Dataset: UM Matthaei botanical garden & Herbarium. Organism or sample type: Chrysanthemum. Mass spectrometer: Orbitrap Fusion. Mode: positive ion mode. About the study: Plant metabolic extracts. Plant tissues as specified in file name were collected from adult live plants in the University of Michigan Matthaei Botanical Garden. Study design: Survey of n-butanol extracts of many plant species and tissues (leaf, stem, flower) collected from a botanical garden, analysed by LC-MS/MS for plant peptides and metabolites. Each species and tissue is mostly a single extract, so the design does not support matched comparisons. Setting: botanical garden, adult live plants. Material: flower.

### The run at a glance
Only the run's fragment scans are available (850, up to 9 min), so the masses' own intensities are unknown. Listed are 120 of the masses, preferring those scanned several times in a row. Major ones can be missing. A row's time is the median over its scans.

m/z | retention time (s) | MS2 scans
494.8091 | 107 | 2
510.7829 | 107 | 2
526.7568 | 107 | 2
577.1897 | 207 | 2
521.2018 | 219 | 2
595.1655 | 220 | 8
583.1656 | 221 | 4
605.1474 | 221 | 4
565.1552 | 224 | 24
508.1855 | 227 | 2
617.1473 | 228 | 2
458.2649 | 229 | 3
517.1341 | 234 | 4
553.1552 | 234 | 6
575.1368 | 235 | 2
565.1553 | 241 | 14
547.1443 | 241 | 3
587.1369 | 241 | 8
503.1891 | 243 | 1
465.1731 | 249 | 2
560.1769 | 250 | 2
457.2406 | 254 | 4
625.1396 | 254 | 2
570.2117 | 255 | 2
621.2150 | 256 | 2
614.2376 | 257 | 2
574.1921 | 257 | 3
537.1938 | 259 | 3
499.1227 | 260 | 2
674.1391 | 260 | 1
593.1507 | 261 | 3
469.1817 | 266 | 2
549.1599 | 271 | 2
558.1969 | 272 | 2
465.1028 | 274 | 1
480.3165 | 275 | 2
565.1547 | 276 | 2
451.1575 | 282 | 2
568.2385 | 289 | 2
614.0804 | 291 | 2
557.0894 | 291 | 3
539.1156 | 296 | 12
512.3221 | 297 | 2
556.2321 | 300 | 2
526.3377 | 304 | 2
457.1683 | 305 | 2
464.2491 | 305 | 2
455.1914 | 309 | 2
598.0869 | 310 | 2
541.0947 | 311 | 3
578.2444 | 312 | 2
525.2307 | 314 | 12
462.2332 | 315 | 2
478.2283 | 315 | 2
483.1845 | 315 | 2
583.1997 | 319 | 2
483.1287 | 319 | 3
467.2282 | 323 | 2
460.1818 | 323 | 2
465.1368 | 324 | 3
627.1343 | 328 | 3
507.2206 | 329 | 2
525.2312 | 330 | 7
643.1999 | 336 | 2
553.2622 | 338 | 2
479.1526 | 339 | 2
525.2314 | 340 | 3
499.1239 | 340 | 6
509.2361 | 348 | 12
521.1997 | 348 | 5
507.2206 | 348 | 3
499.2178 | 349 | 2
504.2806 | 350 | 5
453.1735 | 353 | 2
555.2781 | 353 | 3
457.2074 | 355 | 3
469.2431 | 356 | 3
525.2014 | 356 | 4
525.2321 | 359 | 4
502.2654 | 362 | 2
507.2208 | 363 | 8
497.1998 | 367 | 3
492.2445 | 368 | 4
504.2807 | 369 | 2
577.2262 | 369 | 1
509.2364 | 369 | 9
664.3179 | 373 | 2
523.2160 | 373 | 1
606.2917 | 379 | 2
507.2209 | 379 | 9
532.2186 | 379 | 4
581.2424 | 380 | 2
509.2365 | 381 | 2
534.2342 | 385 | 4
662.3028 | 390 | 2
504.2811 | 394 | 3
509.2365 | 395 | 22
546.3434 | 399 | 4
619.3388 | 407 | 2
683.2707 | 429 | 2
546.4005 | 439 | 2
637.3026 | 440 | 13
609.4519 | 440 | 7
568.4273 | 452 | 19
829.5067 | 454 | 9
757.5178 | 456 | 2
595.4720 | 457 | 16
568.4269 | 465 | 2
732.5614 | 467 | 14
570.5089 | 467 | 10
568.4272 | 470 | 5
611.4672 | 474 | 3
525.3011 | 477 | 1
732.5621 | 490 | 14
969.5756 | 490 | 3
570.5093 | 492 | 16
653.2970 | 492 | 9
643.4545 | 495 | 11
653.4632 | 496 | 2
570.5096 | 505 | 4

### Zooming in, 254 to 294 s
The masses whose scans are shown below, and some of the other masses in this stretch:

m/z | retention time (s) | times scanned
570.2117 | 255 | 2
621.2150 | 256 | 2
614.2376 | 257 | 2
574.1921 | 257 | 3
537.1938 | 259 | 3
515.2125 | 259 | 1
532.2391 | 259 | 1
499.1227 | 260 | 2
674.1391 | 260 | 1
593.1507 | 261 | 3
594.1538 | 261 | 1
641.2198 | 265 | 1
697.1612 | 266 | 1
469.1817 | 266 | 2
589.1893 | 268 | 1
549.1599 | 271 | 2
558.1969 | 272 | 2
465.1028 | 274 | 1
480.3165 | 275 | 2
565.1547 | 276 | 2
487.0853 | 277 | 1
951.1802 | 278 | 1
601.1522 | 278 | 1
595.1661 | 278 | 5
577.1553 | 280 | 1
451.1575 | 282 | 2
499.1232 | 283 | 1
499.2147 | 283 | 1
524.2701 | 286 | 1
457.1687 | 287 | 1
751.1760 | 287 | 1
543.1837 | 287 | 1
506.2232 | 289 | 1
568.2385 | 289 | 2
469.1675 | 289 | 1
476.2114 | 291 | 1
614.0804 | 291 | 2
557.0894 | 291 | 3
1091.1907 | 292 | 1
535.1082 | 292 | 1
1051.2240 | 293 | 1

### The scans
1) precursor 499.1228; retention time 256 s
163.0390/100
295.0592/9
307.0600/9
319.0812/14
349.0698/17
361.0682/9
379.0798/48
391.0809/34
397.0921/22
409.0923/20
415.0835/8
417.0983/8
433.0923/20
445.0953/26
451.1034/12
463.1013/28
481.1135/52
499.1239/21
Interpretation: The ion is C25H23O11+. Confidence 0.94.
Assigned peaks: 499.1239 = precursor; 481.1135 = C25H21O10+ (H2O lost); 463.1013 = C25H19O9+ (2 H2O lost); 451.1034 = C24H19O9+ (CH4O2 lost); 433.0923 = C24H17O8+; 417.0983 = C24H17O7+; 415.0835 = C24H15O7+; 409.0923 = C22H17O8+ (C3H6O3 lost); 397.0921 = C21H17O8+; 391.0809 = C22H15O7+; 379.0798 = C21H15O7+; 349.0698 = C20H13O6+; 319.0812 = C16H15O7+; 307.0600 = C18H11O5+; 295.0592 = C17H11O5+; 163.0390 = C9H7O3+

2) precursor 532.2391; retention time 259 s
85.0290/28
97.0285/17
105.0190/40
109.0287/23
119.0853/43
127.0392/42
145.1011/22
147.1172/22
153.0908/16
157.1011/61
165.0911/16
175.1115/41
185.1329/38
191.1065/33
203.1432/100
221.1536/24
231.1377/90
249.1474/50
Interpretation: C24H38NO12+; most likely C24H34O12 as [M+NH4]+. No structure assigned. Confidence 0.97.
Assigned peaks: 231.1377 = C15H19O2+; 221.1536 = C14H21O2+; 203.1432 = C14H19O+; 191.1065 = C12H15O2+; 185.1329 = C14H17+; 175.1115 = C12H15O+; 165.0911 = C10H13O2+; 157.1011 = C12H13+; 153.0908 = C9H13O2+; 147.1172 = C11H15+; 145.1011 = C11H13+; 127.0392 = C6H7O3+; 119.0853 = C9H11+; 109.0287 = C6H5O2+; 105.0190 = C3H5O4+; 97.0285 = C5H5O2+; 85.0290 = C4H5O2+

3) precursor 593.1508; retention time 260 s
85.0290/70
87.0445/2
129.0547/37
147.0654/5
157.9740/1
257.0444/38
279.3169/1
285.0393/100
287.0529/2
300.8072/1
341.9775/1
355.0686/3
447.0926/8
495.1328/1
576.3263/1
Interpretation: C27H29O15+; most likely C27H28O15 as [M+H]+. No structure assigned. Confidence 0.94.
Assigned peaks: 447.0926 = C21H19O11+; 285.0393 = C15H9O6+; 257.0444 = C14H9O5+; 147.0654 = C6H11O4+; 129.0547 = C6H9O3+; 85.0290 = C4H5O2+
Possible structures for C27H28O15 [M+H]+ (probability): CC1OC(OCC2OC(Oc3ccc4c(c3)oc3c5ccc(O)c(O)c5oc(=O)c43)C(O)C(O)C2O)C(O)C(O)C1O (in silico): 0.09; CC1OC(OC2C(Oc3ccc4c(c3)oc3c5ccc(O)c(O)c5oc(=O)c43)OC(CO)C(O)C2O)C(O)C(O)C1O (in silico): 0.03; something else: 0.88

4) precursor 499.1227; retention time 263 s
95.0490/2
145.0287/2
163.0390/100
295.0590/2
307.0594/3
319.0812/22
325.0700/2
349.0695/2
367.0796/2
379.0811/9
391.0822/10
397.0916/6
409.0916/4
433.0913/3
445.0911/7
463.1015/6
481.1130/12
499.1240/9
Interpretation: [M+H-H2O]+ of C25H24O12; a weak lead is Cynarin, O=C(C=Cc1ccc(O)c(O)c1)OC1CC(OC(=O)C=Cc2ccc(O)c(O)c2)(C(=O)O)CC(O)C1O or something close to it. Confidence 0.51.
Assigned peaks: 499.1240 = precursor; 481.1130 = C25H21O10+ (H2O lost); 463.1015 = C25H19O9+ (2 H2O lost); 445.0911 = C25H17O8+ (3 H2O lost); 397.0916 = C21H17O8+; 391.0822 = C22H15O7+; 379.0811 = C21H15O7+; 319.0812 = C16H15O7+; 163.0390 = C9H7O3+

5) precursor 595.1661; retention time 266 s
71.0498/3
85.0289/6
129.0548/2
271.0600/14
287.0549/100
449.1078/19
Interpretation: The ion is C27H31O15+. Confidence 1.00. Class: Flavonoids.
Assigned peaks: 449.1078 = C21H21O11+; 287.0549 = C15H11O6+; 271.0600 = C15H11O5+; 85.0289 = C4H5O2+

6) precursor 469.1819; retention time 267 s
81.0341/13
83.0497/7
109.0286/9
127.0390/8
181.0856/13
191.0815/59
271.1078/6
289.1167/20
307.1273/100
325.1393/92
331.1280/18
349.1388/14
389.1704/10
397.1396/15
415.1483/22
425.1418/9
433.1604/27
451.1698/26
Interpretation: Tentative composition C21H29N2O10+. Confidence 0.85.
Assigned peaks: 451.1698 = C21H27N2O9+ (H2O lost); 433.1604 = C21H25N2O8+ (2 H2O lost); 397.1396 = C21H21N2O6+; 389.1704 = C20H25N2O6+ (CH4O4 lost); 349.1388 = C17H21N2O6+; 331.1280 = C17H19N2O5+; 325.1393 = C15H21N2O6+; 289.1167 = C12H19NO7+•; 271.1078 = C15H15N2O3+; 191.0815 = C10H11N2O2+; 181.0856 = C10H13O3+; 127.0390 = C6H7O3+; 109.0286 = C6H5O2+; 83.0497 = C5H7O+; 81.0341 = C5H5O+

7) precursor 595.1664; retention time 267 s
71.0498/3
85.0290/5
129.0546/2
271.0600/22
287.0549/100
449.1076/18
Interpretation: The ion is C27H31O15+. Confidence 1.00. Class: Flavonoids.
Assigned peaks: 449.1076 = C21H21O11+; 287.0549 = C15H11O6+; 271.0600 = C15H11O5+; 85.0290 = C4H5O2+

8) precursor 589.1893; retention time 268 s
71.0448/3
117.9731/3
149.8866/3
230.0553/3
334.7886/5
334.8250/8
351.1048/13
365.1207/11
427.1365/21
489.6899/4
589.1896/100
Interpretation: C27H34NaO13+; most likely C27H34O13 as [M+Na]+. No structure assigned. Confidence 0.93.
Assigned peaks: 589.1896 = precursor; 427.1365 = C21H24NaO8+; 365.1207 = C16H22NaO8+; 351.1048 = C15H20NaO8+; 230.0553 = C11H11NaO4+•

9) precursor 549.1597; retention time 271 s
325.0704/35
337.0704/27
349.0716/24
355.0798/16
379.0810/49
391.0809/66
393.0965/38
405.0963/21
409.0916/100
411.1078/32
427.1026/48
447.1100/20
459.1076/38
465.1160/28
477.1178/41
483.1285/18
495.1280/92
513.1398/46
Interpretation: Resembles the [M+H]+ spectrum of Isoschaftoside (O=c1cc(-c2ccc(O)cc2)oc2c(C3OC(CO)C(O)C(O)C3O)c(O)c(C3OCC(O)C(O)C3O)c(O)c12, m/z 565.1552); the precursor differs by -O. 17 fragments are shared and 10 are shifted. So [M+H]+ of C26H28O13. The formula is firmer than the structure.
Assigned peaks: 513.1398 = C26H25O11+ (2 H2O lost); 495.1280 = C26H23O10+ (3 H2O lost); 483.1285 = C25H23O10+; 477.1178 = C26H21O9+; 459.1076 = C26H19O8+; 447.1100 = C25H19O8+; 427.1026 = C22H19O9+; 411.1078 = C22H19O8+; 405.0963 = C23H17O7+; 355.0798 = C19H15O7+; 337.0704 = C19H13O6+; 325.0704 = C18H13O6+

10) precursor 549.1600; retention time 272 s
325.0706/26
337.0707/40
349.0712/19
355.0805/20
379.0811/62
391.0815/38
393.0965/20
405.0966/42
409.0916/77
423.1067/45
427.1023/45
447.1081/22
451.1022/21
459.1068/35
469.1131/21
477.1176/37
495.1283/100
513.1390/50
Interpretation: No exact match. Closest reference: Isoschaftoside, O=c1cc(-c2ccc(O)cc2)oc2c(C3OC(CO)C(O)C(O)C3O)c(O)c(C3OCC(O)C(O)C3O)c(O)c12 ([M+H]+ 565.1552), shifted by -15.9949 (-O). (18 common, 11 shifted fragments) So [M+H]+ of C26H28O13. The link is tentative.
Assigned peaks: 513.1390 = C26H25O11+ (2 H2O lost); 495.1283 = C26H23O10+ (3 H2O lost); 477.1176 = C26H21O9+; 459.1068 = C26H19O8+; 451.1022 = C24H19O9+; 447.1081 = C25H19O8+; 427.1023 = C22H19O9+; 423.1067 = C23H19O8+; 405.0966 = C23H17O7+; 355.0805 = C19H15O7+; 337.0707 = C19H13O6+; 325.0706 = C18H13O6+

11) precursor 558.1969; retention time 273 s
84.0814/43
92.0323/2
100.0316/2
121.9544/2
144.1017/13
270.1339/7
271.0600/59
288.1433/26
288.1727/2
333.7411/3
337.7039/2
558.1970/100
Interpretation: Candidate ion formulas, none certain: C28H32NO11+, score 0.75. Under C28H32NO11+: fragment formulas: 288.1433 C13H22NO6+, 271.0600 C15H11O5+, 270.1339 C13H20NO5+, 144.1017 C7H14NO2+, 84.0814 C5H10N+. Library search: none.

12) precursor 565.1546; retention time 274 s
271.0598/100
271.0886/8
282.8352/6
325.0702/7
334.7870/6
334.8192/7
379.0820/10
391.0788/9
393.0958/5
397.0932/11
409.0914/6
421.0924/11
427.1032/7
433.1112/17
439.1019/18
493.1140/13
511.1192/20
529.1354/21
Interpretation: C26H29O14+; most likely C26H28O14 as [M+H]+. No structure assigned. Confidence 0.97.
Assigned peaks: 529.1354 = C26H25O12+ (2 H2O lost); 493.1140 = C26H21O10+; 439.1019 = C23H19O9+; 433.1112 = C21H21O10+; 427.1032 = C22H19O9+; 421.0924 = C23H17O8+; 397.0932 = C21H17O8+; 325.0702 = C18H13O6+; 271.0598 = C15H11O5+

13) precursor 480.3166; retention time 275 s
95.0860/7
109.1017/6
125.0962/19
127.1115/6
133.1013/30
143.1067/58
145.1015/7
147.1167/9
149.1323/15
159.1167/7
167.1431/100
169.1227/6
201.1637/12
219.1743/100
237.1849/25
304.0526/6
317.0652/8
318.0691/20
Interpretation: C23H46NO9+; most likely C23H42O9 as [M+NH4]+. No structure assigned. Confidence 0.93.
Assigned peaks: 237.1849 = C15H25O2+; 219.1743 = C15H23O+; 201.1637 = C15H21+; 169.1227 = C10H17O2+; 167.1431 = C11H19O+; 159.1167 = C12H15+; 149.1323 = C11H17+; 147.1167 = C11H15+; 145.1015 = C11H13+; 143.1067 = C8H15O2+; 133.1013 = C10H13+; 127.1115 = C8H15O+; 125.0962 = C8H13O+; 109.1017 = C8H13+; 95.0860 = C7H11+

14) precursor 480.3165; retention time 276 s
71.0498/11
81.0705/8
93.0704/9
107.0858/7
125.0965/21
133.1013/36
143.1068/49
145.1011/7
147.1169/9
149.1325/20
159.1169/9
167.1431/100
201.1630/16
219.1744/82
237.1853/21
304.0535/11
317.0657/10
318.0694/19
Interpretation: C23H46NO9+; most likely C23H42O9 as [M+NH4]+. No structure assigned. Confidence 0.93.
Assigned peaks: 237.1853 = C15H25O2+; 219.1744 = C15H23O+; 201.1630 = C15H21+; 167.1431 = C11H19O+; 159.1169 = C12H15+; 149.1325 = C11H17+; 147.1169 = C11H15+; 145.1011 = C11H13+; 143.1068 = C8H15O2+; 133.1013 = C10H13+; 125.0965 = C8H13O+; 107.0858 = C8H11+; 93.0704 = C7H9+; 81.0705 = C6H9+; 71.0498 = C4H7O+

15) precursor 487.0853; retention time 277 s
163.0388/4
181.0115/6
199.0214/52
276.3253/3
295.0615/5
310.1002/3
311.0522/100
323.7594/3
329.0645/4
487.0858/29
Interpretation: [M+Na]+ of C21H20O12; probably eriodictoyl-7-O-beta-D-glucopyranosiduronic acid, O=C1CC(c2ccc(O)c(O)c2)Oc2cc(OC3OC(C(=O)O)C(O)C(O)C3O)cc(O)c21 or a near isomer. Confidence 0.86.
Assigned peaks: 487.0858 = precursor; 311.0522 = C15H12NaO6+; 295.0615 = C17H11O5+; 199.0214 = C6H8NaO6+; 181.0115 = C6H6NaO5+
Possible structures for C21H20O12 [M+Na]+ (probability): eriodictoyl-7-O-beta-D-glucopyranosiduronic acid, O=C1CC(c2ccc(O)c(O)c2)Oc2cc(OC3OC(C(=O)O)C(O)C(O)C3O)cc(O)c21: 0.37; O=C1c2c(O)cc(O)cc2OC(c2ccc(O)cc2)C1OC1OC(C(=O)O)C(O)C(O)C1O: 0.14; something else: 0.49

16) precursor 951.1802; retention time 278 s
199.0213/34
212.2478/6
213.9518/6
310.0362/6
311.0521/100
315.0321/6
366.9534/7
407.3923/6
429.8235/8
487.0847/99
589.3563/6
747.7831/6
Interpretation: Appears at about the same time as scan 15, and the two masses fit one molecule, C21H20O12, as [M+Na]+ there and [2M+Na]+ here. The ion is then C42H40NaO24+.
Assigned peaks: 487.0847 = C21H20NaO12+; 315.0321 = C10H12NaO10+; 311.0521 = C15H12NaO6+; 199.0213 = C6H8NaO6+

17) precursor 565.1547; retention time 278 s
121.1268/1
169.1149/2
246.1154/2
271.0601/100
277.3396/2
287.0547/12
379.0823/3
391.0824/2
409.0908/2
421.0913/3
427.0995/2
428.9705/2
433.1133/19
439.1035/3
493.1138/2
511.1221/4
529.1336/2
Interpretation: C26H29O14+; most likely C26H28O14 as [M+H]+. No structure assigned. Confidence 0.96.
Assigned peaks: 511.1221 = C26H23O11+ (3 H2O lost); 433.1133 = C21H21O10+; 287.0547 = C15H11O6+; 271.0601 = C15H11O5+

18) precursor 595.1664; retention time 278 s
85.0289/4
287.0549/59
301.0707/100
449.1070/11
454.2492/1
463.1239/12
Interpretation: The ion is C27H31O15+. Confidence 1.00.
Assigned peaks: 463.1239 = C22H23O11+; 449.1070 = C21H21O11+; 301.0707 = C16H13O6+; 287.0549 = C15H11O6+

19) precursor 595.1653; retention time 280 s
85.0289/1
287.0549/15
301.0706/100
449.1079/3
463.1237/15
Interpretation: The ion is C27H31O15+. Confidence 1.00.
Assigned peaks: 463.1237 = C22H23O11+; 301.0706 = C16H13O6+; 287.0549 = C15H11O6+

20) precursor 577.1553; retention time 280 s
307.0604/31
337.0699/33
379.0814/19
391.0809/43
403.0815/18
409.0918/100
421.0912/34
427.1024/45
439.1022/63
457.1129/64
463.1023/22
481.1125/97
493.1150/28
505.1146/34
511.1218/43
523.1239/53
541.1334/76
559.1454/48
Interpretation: The ion is C27H29O14+. Confidence 1.00.
Assigned peaks: 559.1454 = C27H27O13+ (H2O lost); 541.1334 = C27H25O12+ (2 H2O lost); 523.1239 = C27H23O11+ (3 H2O lost); 511.1218 = C26H23O11+; 505.1146 = C27H21O10+; 493.1150 = C26H21O10+; 481.1125 = C25H21O10+; 463.1023 = C25H19O9+; 457.1129 = C23H21O10+; 439.1022 = C23H19O9+; 427.1024 = C22H19O9+; 409.0918 = C22H17O8+; 379.0814 = C21H15O7+; 337.0699 = C19H13O6+; 307.0604 = C18H11O5+
Possible structures for C27H30O15 [M+H-H2O]+ (probability): Vicenin 2, O=c1cc(-c2ccc(O)cc2)oc2c(C3OC(CO)C(O)C(O)C3O)c(O)c(C3OC(CO)C(O)C(O)C3O)c(O)c12: 0.20; O=c1c(-c2ccc(O)cc2)coc2c(C3OC(CO)C(O)C(O)C3O)c(O)c(C3OC(CO)C(O)C(O)C3O)c(O)c12: 0.06; something else: 0.74

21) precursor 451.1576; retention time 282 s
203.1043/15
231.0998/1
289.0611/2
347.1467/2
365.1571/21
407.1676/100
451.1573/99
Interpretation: C20H28NaO10+; most likely C20H28O10 as [M+Na]+. No structure assigned. Confidence 0.97.
Assigned peaks: 451.1573 = precursor; 407.1676 = C19H28NaO8+ (CO2 lost); 365.1571 = C17H26NaO7+ (C3H2O3 lost); 203.1043 = C11H16NaO2+

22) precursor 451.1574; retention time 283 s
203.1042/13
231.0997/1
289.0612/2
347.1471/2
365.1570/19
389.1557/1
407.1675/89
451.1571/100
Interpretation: C20H28NaO10+; most likely C20H28O10 as [M+Na]+. No structure assigned. Confidence 0.97.
Assigned peaks: 451.1571 = precursor; 407.1675 = C19H28NaO8+ (CO2 lost); 365.1570 = C17H26NaO7+ (C3H2O3 lost); 203.1042 = C11H16NaO2+

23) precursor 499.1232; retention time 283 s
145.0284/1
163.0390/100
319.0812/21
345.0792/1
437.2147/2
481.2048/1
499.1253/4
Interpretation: Tentative composition C25H23O11+. Confidence 0.78.
Assigned peaks: 499.1253 = precursor; 319.0812 = C16H15O7+; 163.0390 = C9H7O3+
Possible structures (probability): Cynarin, O=C(C=Cc1ccc(O)c(O)c1)OC1CC(OC(=O)C=Cc2ccc(O)c(O)c2)(C(=O)O)CC(O)C1O as [M+H-H2O]+: 0.12; Isochlorogenic acid A, O=C(C=Cc1ccc(O)c(O)c1)OC1CC(O)(C(=O)O)CC(OC(=O)C=Cc2ccc(O)c(O)c2)C1O as [M+H-H2O]+: 0.08; 3,4-Dicaffeoyl-1,5-quinolactone, O=C(C=Cc1ccc(O)c(O)c1)OC1CC2(O)CC(OC2=O)C1OC(=O)C=Cc1ccc(O)c(O)c1 as [M+H]+: 0.07; O=C(C=Cc1ccc(O)c(O)c1)OC1CC2(O)CC(OC(=O)C=Cc3ccc(O)c(O)c3)C1OC2=O as [M+H]+: 0.06; 3,4-di-O-caffeoylquinic acid, O=C(C=Cc1ccc(O)c(O)c1)OC1CC(O)(C(=O)O)CC(O)C1OC(=O)C=Cc1ccc(O)c(O)c1 as [M+H-H2O]+: 0.05; something else: 0.62

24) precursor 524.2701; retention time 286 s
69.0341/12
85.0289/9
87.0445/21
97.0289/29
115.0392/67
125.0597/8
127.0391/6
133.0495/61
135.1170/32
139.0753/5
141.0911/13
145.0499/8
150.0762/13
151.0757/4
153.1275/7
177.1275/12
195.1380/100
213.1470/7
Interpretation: C23H42NO12+; most likely C23H38O12 as [M+NH4]+. No structure assigned. Confidence 0.96.
Assigned peaks: 195.1380 = C12H19O2+; 177.1275 = C12H17O+; 153.1275 = C10H17O+; 151.0757 = C9H11O2+; 150.0762 = C5H12NO4+; 145.0499 = C6H9O4+; 141.0911 = C8H13O2+; 139.0753 = C8H11O2+; 135.1170 = C10H15+; 133.0495 = C5H9O4+; 127.0391 = C6H7O3+; 125.0597 = C7H9O2+; 115.0392 = C5H7O3+; 97.0289 = C5H5O2+; 87.0445 = C4H7O2+; 85.0289 = C4H5O2+; 69.0341 = C4H5O+
Possible structures for C23H38O12 [M+NH4]+ (probability): CCC=CCC1C(CC(=O)O)CCC1OC1OC(COC2OCC(O)(CO)C2O)C(O)C(O)C1O (in silico): 0.08; CCC=CCC1C(CC(=O)O)CCC1OC1OC(CO)C(O)C(O)C1OC1OCC(O)(CO)C1O (in silico): 0.04; something else: 0.88

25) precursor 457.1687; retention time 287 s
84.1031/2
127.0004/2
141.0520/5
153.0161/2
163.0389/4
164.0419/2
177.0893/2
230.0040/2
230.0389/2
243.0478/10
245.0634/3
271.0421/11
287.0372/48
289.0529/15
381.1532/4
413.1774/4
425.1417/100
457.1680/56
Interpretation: C19H30NaO11+; most likely C19H30O11 as [M+Na]+. No structure assigned. Confidence 0.98.
Assigned peaks: 457.1680 = precursor; 425.1417 = C18H26NaO10+ (CH4O lost); 413.1774 = C18H30NaO9+ (CO2 lost); 289.0529 = C9H14NaO9+; 287.0372 = C9H12NaO9+; 271.0421 = C9H12NaO8+; 243.0478 = C8H12NaO7+; 141.0520 = C5H10NaO3+

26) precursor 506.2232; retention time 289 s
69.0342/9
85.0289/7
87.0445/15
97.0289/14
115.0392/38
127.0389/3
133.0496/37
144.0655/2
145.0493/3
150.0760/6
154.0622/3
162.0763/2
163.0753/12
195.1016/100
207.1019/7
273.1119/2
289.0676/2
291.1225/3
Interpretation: C22H36NO12+; most likely C22H32O12 as [M+NH4]+. No structure assigned. Confidence 0.98. Class: Organooxygen compounds.
Assigned peaks: 207.1019 = C12H15O3+; 195.1016 = C11H15O3+; 163.0753 = C10H11O2+; 150.0760 = C5H12NO4+; 133.0496 = C5H9O4+; 115.0392 = C5H7O3+; 97.0289 = C5H5O2+; 87.0445 = C4H7O2+; 85.0289 = C4H5O2+; 69.0342 = C4H5O+
Possible structures for C22H32O12 [M+NH4]+ (probability): C=CCc1cc(OC)c(OC2OC(COC3OCC(O)(CO)C3O)C(O)C(O)C2O)c(OC)c1 (in silico): 0.19; something else: 0.81

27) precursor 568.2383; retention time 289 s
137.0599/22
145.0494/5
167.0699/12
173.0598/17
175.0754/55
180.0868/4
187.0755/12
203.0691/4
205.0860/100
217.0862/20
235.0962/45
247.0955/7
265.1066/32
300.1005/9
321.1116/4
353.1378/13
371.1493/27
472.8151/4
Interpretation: [M+NH4]+ of C27H34O12; a weak lead is Isoeucommin A, COc1cc(C2OCC3C(c4cc(OC)c(O)c(OC)c4)OCC23)ccc1OC1OC(CO)C(O)C(O)C1O or something close to it. Confidence 0.52. Class: Lignan glycosides.
Assigned peaks: 371.1493 = C21H23O6+; 265.1066 = C14H17O5+; 247.0955 = C14H15O4+; 235.0962 = C13H15O4+; 217.0862 = C13H13O3+; 205.0860 = C12H13O3+; 187.0755 = C12H11O2+; 180.0868 = C6H14NO5+; 175.0754 = C11H11O2+; 173.0598 = C11H9O2+; 167.0699 = C9H11O3+; 145.0494 = C6H9O4+; 137.0599 = C8H9O2+
Possible structures for C27H34O12 [M+NH4]+ (probability): Isoeucommin A, COc1cc(C2OCC3C(c4cc(OC)c(O)c(OC)c4)OCC23)ccc1OC1OC(CO)C(O)C(O)C1O: 0.26; Eucommin A, COc1cc(C2OCC3C(c4cc(OC)c(OC5OC(CO)C(O)C(O)C5O)c(OC)c4)OCC23)ccc1O: 0.11; something else: 0.63

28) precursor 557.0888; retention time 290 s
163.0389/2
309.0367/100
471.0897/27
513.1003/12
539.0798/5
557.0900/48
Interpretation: [M+Na]+ of C24H22O14; probably Luteolin 7-O-(6''-malonylglucoside), O=C(O)CC(=O)OCC1OC(Oc2cc(O)c3c(=O)cc(-c4ccc(O)c(O)c4)oc3c2)C(O)C(O)C1O or a near isomer. Confidence 0.84.
Assigned peaks: 557.0900 = precursor; 539.0798 = C24H20NaO13+ (H2O lost); 513.1003 = C23H22NaO12+ (CO2 lost); 471.0897 = C21H20NaO11+ (C3H2O3 lost); 309.0367 = C15H10NaO6+
Possible structures for C24H22O14 [M+Na]+ (probability): Luteolin 7-O-(6''-malonylglucoside), O=C(O)CC(=O)OCC1OC(Oc2cc(O)c3c(=O)cc(-c4ccc(O)c(O)c4)oc3c2)C(O)C(O)C1O: 0.19; something else: 0.81

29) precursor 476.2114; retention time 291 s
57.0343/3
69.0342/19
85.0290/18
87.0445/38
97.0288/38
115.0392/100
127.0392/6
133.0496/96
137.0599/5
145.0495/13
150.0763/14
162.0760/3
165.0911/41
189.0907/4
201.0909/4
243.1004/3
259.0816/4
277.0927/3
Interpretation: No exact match. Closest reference: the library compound, CC(C)=CCc1cc(OC2OC(COC3OCC(O)(CO)C3O)C(O)C(O)C2O)ccc1O ([M+NH4]+ 490.2283), shifted by -14.0157 (-CH2). (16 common, 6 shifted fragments) Likely C21H30O11, observed as [M+NH4]+. Reads as one CH2 fewer (demethylated form or lower homolog). The link is tentative.
Assigned peaks: 277.0927 = C11H17O8+; 259.0816 = C11H15O7+; 189.0907 = C12H13O2+; 165.0911 = C10H13O2+; 150.0763 = C5H12NO4+; 145.0495 = C6H9O4+; 133.0496 = C5H9O4+; 127.0392 = C6H7O3+; 115.0392 = C5H7O3+; 97.0288 = C5H5O2+; 87.0445 = C4H7O2+; 85.0290 = C4H5O2+; 69.0342 = C4H5O+; 57.0343 = C3H5O+

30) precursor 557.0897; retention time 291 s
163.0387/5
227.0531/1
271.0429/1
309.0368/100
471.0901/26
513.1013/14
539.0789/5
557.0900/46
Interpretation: The ion is C24H22NaO14+. Confidence 0.99.
Assigned peaks: 557.0900 = precursor; 539.0789 = C24H20NaO13+ (H2O lost); 513.1013 = C23H22NaO12+ (CO2 lost); 471.0901 = C21H20NaO11+ (C3H2O3 lost); 309.0368 = C15H10NaO6+; 163.0387 = C9H7O3+

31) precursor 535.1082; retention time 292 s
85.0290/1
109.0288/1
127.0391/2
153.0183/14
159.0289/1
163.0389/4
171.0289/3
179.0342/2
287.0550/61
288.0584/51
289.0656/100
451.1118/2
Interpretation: Elutes with scan 28, and together they fit one molecule, C24H22O14, as [M+Na]+ there and [M+H]+ here. [M+H]+ of C24H22O14; probably Luteolin 7-O-(6''-malonylglucoside), O=C(O)CC(=O)OCC1OC(Oc2cc(O)c3c(=O)cc(-c4ccc(O)c(O)c4)oc3c2)C(O)C(O)C1O or a near isomer. Confidence 0.76. Class: Flavonoids.
Assigned peaks: 287.0550 = C15H11O6+; 163.0389 = C9H7O3+; 153.0183 = C7H5O4+
Possible structures (probability): Luteolin 7-O-(6''-malonylglucoside), O=C(O)CC(=O)OCC1OC(Oc2cc(O)c3c(=O)cc(-c4ccc(O)c(O)c4)oc3c2)C(O)C(O)C1O as [M+H]+: 0.33; O=C(O)CC(=O)OCC1OC(Oc2cc3c(O)cc(O)cc3[o+]c2-c2ccc(O)c(O)c2)C(O)C(O)C1O as [M+H]+: 0.06; something else: 0.61

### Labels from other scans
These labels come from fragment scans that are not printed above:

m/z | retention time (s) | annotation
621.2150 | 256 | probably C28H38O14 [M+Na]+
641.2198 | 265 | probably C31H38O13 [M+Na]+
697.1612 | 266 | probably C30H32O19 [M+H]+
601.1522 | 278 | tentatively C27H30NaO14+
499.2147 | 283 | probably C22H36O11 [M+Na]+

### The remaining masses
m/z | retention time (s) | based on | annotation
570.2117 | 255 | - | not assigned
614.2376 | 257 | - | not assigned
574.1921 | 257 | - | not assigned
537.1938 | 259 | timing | probably [M+Na]+ of the molecule that gives 532.2391 (C24H34O12)
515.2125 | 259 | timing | probably [M+H]+ of the molecule that gives 532.2391 (C24H34O12)
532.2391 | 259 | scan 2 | probably C24H34O12 [M+NH4]+
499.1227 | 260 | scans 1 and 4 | tentatively Cynarin or an isomer, C25H24O12 [M+H-H2O]+
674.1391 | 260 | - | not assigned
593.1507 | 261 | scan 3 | probably C27H28O15 [M+H]+
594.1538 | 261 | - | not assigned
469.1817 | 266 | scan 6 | tentatively C21H29N2O10+
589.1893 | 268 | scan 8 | probably C27H34O13 [M+Na]+
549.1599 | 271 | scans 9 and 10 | probably C26H28O13 [M+H]+
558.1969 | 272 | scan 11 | not assigned
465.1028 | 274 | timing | probably [M+H]+ of the molecule that gives 487.0853 (C21H20O12)
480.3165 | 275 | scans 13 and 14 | probably C23H42O9 [M+NH4]+
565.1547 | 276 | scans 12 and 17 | probably C26H28O14 [M+H]+
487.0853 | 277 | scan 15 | likely eriodictoyl-7-O-beta-D-glucopyranosiduronic acid or an isomer, C21H20O12 [M+Na]+
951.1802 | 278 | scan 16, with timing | probably [2M+Na]+ of the molecule that gives 487.0853 (C21H20O12)
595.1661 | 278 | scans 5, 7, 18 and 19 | C27H31O15+
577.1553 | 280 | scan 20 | C27H29O14+
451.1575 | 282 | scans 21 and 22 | probably C20H28O10 [M+Na]+
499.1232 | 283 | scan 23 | tentatively C25H23O11+
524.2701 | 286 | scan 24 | probably C23H38O12 [M+NH4]+
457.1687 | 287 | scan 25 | probably C19H30O11 [M+Na]+
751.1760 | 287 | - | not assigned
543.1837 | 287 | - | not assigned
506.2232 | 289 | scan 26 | probably C22H32O12 [M+NH4]+
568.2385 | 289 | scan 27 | tentatively Isoeucommin A or an isomer, C27H34O12 [M+NH4]+
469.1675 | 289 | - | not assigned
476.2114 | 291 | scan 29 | probably C21H30O11 [M+NH4]+
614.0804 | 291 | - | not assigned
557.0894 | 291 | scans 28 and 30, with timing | probably [M+Na]+ of the molecule that gives 535.1082 (likely Luteolin 7-O-(6''-malonylglucoside) or an isomer)
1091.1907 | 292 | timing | probably [2M+Na]+ of the molecule that gives 535.1082 (likely Luteolin 7-O-(6''-malonylglucoside) or an isomer)
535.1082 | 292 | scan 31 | likely Luteolin 7-O-(6''-malonylglucoside) or an isomer, C24H22O14 [M+H]+
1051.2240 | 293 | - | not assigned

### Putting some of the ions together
- At 259 s, 3 masses probably come from one molecule, C24H34O12: 532.2391 [M+NH4]+, 515.2125 [M+H]+ and 537.1938 [M+Na]+.
- At 277 s, 3 masses probably come from one molecule, likely eriodictoyl-7-O-beta-D-glucopyranosiduronic acid or an isomer (C21H20O12): 487.0853 [M+Na]+, 465.1028 [M+H]+ and 951.1802 [2M+Na]+.
- At 292 s, 3 masses probably come from one molecule, likely Luteolin 7-O-(6''-malonylglucoside) or an isomer (C24H22O14): 535.1082 [M+H]+, 557.0894 [M+Na]+ and 1091.1907 [2M+Na]+.